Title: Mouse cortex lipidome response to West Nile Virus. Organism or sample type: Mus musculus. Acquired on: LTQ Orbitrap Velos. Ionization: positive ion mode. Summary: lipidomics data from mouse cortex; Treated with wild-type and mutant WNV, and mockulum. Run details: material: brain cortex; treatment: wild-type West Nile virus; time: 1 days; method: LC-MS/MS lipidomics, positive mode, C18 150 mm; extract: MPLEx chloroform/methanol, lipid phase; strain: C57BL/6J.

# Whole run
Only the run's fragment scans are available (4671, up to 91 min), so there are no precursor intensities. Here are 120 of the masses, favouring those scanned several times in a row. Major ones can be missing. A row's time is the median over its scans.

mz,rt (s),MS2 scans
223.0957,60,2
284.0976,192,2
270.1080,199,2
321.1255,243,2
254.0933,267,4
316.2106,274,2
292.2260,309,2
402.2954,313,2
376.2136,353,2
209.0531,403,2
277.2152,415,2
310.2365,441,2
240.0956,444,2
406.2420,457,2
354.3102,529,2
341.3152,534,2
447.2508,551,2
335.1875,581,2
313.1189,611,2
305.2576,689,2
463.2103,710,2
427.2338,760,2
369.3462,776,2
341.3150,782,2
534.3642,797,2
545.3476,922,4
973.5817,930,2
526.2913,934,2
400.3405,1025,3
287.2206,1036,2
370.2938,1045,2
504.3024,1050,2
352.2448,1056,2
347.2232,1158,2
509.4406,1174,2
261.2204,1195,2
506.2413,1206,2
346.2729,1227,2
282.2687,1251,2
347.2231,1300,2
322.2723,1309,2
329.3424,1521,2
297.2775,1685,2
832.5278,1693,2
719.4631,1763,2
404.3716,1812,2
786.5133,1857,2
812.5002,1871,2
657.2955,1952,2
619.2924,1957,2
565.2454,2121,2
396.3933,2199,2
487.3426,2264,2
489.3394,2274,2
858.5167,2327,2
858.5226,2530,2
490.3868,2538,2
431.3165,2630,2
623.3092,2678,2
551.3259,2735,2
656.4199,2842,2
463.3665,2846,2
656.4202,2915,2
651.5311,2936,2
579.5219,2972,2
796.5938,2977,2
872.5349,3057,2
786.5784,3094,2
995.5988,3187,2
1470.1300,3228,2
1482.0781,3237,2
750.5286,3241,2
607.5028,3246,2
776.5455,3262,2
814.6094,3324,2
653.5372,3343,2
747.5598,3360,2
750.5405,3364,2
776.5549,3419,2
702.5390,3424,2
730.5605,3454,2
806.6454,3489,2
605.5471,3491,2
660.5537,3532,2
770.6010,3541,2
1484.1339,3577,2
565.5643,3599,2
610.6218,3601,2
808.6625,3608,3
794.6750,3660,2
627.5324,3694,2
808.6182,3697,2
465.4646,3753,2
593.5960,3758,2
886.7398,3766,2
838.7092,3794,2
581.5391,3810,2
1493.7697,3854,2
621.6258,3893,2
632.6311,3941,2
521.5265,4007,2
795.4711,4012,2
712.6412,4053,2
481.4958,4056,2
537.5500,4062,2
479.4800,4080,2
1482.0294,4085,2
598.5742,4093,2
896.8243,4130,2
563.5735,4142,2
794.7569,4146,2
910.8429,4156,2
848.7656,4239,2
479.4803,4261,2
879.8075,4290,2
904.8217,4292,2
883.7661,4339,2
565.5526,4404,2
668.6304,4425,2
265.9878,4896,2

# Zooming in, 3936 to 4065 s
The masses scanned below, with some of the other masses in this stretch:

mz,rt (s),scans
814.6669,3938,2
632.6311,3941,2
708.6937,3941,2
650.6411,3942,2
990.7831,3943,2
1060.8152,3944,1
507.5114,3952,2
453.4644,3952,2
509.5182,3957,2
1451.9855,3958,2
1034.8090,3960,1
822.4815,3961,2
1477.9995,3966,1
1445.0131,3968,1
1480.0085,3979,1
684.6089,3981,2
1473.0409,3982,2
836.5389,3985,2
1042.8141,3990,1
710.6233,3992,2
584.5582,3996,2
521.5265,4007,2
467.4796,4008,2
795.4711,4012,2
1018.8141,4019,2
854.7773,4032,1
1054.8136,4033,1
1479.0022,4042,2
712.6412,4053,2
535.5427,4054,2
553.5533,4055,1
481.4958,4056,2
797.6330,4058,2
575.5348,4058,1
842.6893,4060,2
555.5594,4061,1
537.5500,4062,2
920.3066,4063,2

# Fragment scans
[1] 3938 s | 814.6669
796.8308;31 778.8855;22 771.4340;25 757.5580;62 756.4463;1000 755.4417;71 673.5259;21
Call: Best ion formula, uncertain: C54H88NO4+. A better scan would help confirm this. Much of the strong signal is not assigned to this ion.

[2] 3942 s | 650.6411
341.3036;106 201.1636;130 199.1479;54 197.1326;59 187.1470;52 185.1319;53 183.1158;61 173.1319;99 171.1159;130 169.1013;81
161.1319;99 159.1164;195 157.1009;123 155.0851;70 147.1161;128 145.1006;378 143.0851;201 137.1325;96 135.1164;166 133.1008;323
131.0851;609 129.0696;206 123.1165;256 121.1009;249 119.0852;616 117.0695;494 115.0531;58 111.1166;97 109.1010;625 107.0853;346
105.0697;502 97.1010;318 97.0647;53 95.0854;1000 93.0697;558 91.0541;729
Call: Best ion formula, uncertain: C42H84NO3+. This ion alone may not settle the call.
Annotated peaks:
91.0541: C7H7+
93.0697: C7H9+
95.0854: C7H11+
97.0647: C6H9O+
97.1010: C7H13+
105.0697: C8H9+
107.0853: C8H11+
109.1010: C8H13+
111.1166: C8H15+
115.0531: C9H7+
117.0695: C9H9+
119.0852: C9H11+
121.1009: C9H13+
123.1165: C9H15+
129.0696: C10H9+
131.0851: C10H11+
133.1008: C10H13+
135.1164: C10H15+
137.1325: C10H17+
143.0851: C11H11+
145.1006: C11H13+
147.1161: C11H15+
157.1009: C12H13+
159.1164: C12H15+
161.1319: C12H17+
171.1159: C13H15+
173.1319: C13H17+
185.1319: C14H17+
187.1470: C14H19+
199.1479: C15H19+
201.1636: C15H21+
341.3036: C21H41O3+

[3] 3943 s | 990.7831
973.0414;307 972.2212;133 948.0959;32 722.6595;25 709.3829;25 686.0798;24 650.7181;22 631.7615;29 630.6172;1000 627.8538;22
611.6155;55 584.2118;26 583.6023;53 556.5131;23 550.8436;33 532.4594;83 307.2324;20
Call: Best ion formula, uncertain: C59H109NO8P+. Likely class: Glycerophospholipids.
Annotated peaks:
583.6023: C38H79O3+
630.6172: C42H80NO2+

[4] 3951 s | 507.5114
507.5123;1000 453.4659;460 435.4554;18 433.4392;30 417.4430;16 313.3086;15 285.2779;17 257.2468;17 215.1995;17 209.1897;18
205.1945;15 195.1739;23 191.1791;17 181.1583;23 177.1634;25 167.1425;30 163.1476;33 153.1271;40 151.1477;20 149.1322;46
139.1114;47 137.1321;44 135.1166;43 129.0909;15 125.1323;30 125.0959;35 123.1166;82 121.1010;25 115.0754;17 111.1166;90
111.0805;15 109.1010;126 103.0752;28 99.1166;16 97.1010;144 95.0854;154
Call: Best ion formula, uncertain: C34H67O2+.
Annotated peaks:
95.0854: C7H11+
97.1010: C7H13+
103.0752: C5H11O2+
109.1010: C8H13+
111.1166: C8H15+
121.1010: C9H13+
123.1166: C9H15+
125.0959: C8H13O+
125.1323: C9H17+
135.1166: C10H15+
137.1321: C10H17+
139.1114: C9H15O+
149.1322: C11H17+
151.1477: C11H19+
153.1271: C10H17O+
163.1476: C12H19+
167.1425: C11H19O+
177.1634: C13H21+
181.1583: C12H21O+
195.1739: C13H23O+
433.4392: C30H57O+ (loss of C4H10O)
453.4659: C30H61O2+ (loss of C4H6)
507.5123: precursor

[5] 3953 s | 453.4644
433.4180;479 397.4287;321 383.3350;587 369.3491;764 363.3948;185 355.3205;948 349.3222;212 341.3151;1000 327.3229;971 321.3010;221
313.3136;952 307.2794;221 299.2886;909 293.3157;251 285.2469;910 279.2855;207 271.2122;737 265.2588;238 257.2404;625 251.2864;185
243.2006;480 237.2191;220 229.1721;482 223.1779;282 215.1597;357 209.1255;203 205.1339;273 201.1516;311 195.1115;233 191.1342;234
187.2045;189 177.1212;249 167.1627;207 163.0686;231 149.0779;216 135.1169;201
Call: Best ion formula, uncertain: C30H61O2+. A better scan would help confirm this. Much of the strong signal is not assigned to this ion.

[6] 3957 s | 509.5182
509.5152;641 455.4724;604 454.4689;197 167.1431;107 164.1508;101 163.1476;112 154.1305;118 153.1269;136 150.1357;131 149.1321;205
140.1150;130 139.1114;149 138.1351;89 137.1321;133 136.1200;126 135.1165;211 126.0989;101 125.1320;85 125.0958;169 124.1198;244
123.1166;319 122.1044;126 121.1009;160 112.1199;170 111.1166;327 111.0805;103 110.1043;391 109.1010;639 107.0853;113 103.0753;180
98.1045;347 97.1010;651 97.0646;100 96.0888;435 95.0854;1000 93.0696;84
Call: Low-mass fragments fit 167.1431 C11H19O+, 163.1476 C12H19+, 149.1321 C11H17+, 139.1114 C9H15O+, 137.1321 C10H17+, 135.1165 C10H15+, 125.1320 C9H17+, 125.0958 C8H13O+, 123.1166 C9H15+, 121.1009 C9H13+, 111.1166 C8H15+, 111.0805 C7H11O+, 109.1010 C8H13+, 107.0853 C8H11+, 103.0753 C5H11O2+, 97.1010 C7H13+, 97.0646 C6H9O+, 95.0854 C7H11+, 93.0696 C7H9+. No confident formula. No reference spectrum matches.

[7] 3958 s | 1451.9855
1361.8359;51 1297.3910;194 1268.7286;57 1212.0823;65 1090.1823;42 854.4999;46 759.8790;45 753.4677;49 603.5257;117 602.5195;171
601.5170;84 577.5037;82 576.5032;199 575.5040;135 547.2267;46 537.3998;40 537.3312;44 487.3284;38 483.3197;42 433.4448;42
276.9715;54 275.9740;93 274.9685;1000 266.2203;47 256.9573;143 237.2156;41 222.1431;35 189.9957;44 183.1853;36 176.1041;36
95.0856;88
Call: Best ion formula, uncertain: C81H145O17P2+. This ion alone may not settle the call.

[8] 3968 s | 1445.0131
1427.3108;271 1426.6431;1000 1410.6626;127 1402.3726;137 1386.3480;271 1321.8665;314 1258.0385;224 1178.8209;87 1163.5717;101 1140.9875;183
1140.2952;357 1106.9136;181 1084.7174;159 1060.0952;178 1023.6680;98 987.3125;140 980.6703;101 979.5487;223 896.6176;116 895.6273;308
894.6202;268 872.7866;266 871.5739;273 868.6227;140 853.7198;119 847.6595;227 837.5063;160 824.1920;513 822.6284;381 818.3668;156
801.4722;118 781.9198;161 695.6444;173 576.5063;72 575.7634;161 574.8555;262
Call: Best ion formula, uncertain: C79H148NO17P2+. Much of the strong signal is not assigned to this ion.

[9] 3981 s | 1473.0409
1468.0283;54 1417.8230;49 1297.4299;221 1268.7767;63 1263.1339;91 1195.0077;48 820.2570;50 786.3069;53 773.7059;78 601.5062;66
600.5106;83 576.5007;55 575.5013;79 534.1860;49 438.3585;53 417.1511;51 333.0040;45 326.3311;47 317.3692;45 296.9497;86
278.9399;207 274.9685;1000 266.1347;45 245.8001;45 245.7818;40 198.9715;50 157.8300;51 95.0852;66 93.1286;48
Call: Best ion formula, uncertain: C81H152NO17P2+. This ion alone may not settle the call.
Annotated peaks:
95.0852: C7H11+
438.3585: C26H48NO4+
1263.1339: C78H152NO10+

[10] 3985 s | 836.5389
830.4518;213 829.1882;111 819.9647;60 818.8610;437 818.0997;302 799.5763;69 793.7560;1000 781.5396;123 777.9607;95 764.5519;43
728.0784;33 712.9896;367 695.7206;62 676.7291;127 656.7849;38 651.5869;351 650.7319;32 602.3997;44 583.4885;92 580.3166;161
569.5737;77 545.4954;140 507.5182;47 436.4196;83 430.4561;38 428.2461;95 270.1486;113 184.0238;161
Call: Ion formula C46H79NO10P+; adduct and structure open. A better scan would help confirm this.

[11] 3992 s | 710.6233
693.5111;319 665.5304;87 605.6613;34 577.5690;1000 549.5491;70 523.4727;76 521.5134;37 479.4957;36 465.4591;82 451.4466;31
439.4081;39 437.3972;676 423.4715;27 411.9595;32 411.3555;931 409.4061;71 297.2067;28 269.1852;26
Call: Ion C43H84NO6+, likely [M+NH4]+ of C43H80O6; structure open. A better scan would help confirm this.
Annotated peaks:
437.3972: C28H53O3+
523.4727: C33H63O4+
577.5690: C42H73+

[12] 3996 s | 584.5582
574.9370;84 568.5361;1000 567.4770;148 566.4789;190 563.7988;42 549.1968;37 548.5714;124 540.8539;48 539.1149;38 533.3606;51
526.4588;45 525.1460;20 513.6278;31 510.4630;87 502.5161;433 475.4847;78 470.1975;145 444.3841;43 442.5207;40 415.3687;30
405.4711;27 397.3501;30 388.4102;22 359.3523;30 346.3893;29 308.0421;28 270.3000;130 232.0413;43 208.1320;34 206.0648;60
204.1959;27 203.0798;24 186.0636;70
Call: Best ion formula, uncertain: C36H74NO4+. A better scan would help confirm this.

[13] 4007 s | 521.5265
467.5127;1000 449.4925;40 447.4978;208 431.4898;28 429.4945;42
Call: Likely inorganic or metal-containing ion. A better scan would help confirm this.

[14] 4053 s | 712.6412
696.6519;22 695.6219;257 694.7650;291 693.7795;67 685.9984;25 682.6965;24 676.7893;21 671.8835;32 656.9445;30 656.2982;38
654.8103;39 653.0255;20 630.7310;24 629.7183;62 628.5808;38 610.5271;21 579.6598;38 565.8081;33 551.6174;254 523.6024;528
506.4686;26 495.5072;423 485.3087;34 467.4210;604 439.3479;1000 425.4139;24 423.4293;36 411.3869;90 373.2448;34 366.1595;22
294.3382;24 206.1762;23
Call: Ion formula C43H86NO6+; adduct and structure open. A better scan would help confirm this.

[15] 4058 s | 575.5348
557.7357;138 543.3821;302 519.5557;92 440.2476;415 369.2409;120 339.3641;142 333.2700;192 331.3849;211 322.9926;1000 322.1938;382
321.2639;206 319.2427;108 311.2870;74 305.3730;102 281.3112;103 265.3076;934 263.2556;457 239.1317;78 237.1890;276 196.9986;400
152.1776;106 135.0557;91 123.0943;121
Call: Best ion formula, uncertain: C36H72NaO3+. This ion alone may not settle the call.

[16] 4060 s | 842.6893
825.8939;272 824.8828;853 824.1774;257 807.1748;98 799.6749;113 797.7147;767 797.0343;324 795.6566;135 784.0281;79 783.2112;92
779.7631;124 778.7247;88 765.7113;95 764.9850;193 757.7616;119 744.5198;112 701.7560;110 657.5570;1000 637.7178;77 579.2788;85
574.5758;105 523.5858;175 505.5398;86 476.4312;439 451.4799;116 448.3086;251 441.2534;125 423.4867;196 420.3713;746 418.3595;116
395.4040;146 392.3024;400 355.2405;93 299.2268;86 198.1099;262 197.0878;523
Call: Best ion formula, uncertain: C49H95NO7P+. What was isolated is the M+2 isotope of that ion.

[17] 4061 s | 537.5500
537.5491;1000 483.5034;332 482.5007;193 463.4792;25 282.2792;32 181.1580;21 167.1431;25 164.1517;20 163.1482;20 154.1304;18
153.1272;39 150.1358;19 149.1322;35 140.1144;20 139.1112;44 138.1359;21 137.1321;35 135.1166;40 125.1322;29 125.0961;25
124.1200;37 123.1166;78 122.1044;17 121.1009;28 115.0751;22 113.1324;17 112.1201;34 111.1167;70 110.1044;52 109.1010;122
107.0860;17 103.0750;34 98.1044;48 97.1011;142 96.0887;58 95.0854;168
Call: Low-mass fragments fit 167.1431 C11H19O+, 163.1482 C12H19+, 153.1272 C10H17O+, 149.1322 C11H17+, 137.1321 C10H17+, 135.1166 C10H15+, 125.1322 C9H17+, 125.0961 C8H13O+, 123.1166 C9H15+, 121.1009 C9H13+, 115.0751 C6H11O2+, 113.1324 C8H17+, 111.1167 C8H15+, 109.1010 C8H13+, 107.0860 C8H11+, 103.0750 C5H11O2+, 97.1011 C7H13+, 95.0854 C7H11+. No confident formula. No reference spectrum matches.

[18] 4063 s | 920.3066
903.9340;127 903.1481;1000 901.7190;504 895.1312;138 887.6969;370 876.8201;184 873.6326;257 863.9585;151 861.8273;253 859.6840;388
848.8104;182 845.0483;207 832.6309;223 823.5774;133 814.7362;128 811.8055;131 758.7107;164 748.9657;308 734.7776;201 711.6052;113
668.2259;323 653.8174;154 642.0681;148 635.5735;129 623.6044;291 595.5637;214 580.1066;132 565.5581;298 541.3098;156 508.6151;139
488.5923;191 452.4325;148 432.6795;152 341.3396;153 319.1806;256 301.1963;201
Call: Likely siloxane background ion. A better scan would help confirm this.

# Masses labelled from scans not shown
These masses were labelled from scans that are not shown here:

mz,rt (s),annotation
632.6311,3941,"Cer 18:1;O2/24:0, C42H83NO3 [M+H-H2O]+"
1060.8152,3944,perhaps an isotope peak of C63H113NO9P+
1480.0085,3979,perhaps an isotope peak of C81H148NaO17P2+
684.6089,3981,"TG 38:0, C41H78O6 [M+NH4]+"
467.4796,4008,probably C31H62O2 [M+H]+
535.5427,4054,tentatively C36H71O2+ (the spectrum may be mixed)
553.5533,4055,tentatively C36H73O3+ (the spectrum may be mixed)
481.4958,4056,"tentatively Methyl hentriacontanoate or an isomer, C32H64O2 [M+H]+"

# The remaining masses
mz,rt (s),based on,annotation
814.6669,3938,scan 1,tentatively C54H88NO4+ (the spectrum may be mixed)
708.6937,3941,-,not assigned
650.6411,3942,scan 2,tentatively C42H84NO3+
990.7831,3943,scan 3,tentatively C59H109NO8P+
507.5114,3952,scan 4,tentatively C34H67O2+
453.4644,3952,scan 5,tentatively C30H61O2+ (the spectrum may be mixed)
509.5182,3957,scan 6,not assigned
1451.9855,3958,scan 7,tentatively C81H145O17P2+
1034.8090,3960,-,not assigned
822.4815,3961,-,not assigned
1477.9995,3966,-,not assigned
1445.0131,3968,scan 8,tentatively C79H148NO17P2+ (the spectrum may be mixed)
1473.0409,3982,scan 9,tentatively C81H152NO17P2+
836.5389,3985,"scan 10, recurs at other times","probably C46H79NO10P+ (perhaps background, or a peak's tail)"
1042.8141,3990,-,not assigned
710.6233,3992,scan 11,probably C43H80O6 [M+NH4]+
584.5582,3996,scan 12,tentatively C36H74NO4+
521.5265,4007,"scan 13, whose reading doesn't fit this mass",not assigned
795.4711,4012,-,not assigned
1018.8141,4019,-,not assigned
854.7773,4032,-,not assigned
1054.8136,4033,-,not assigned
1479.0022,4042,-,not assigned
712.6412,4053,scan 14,probably C43H86NO6+
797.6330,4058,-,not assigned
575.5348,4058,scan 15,tentatively C36H72NaO3+
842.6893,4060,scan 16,perhaps an isotope peak of C49H95NO7P+
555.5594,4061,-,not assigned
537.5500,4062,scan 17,not assigned
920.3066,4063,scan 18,probably a siloxane background ion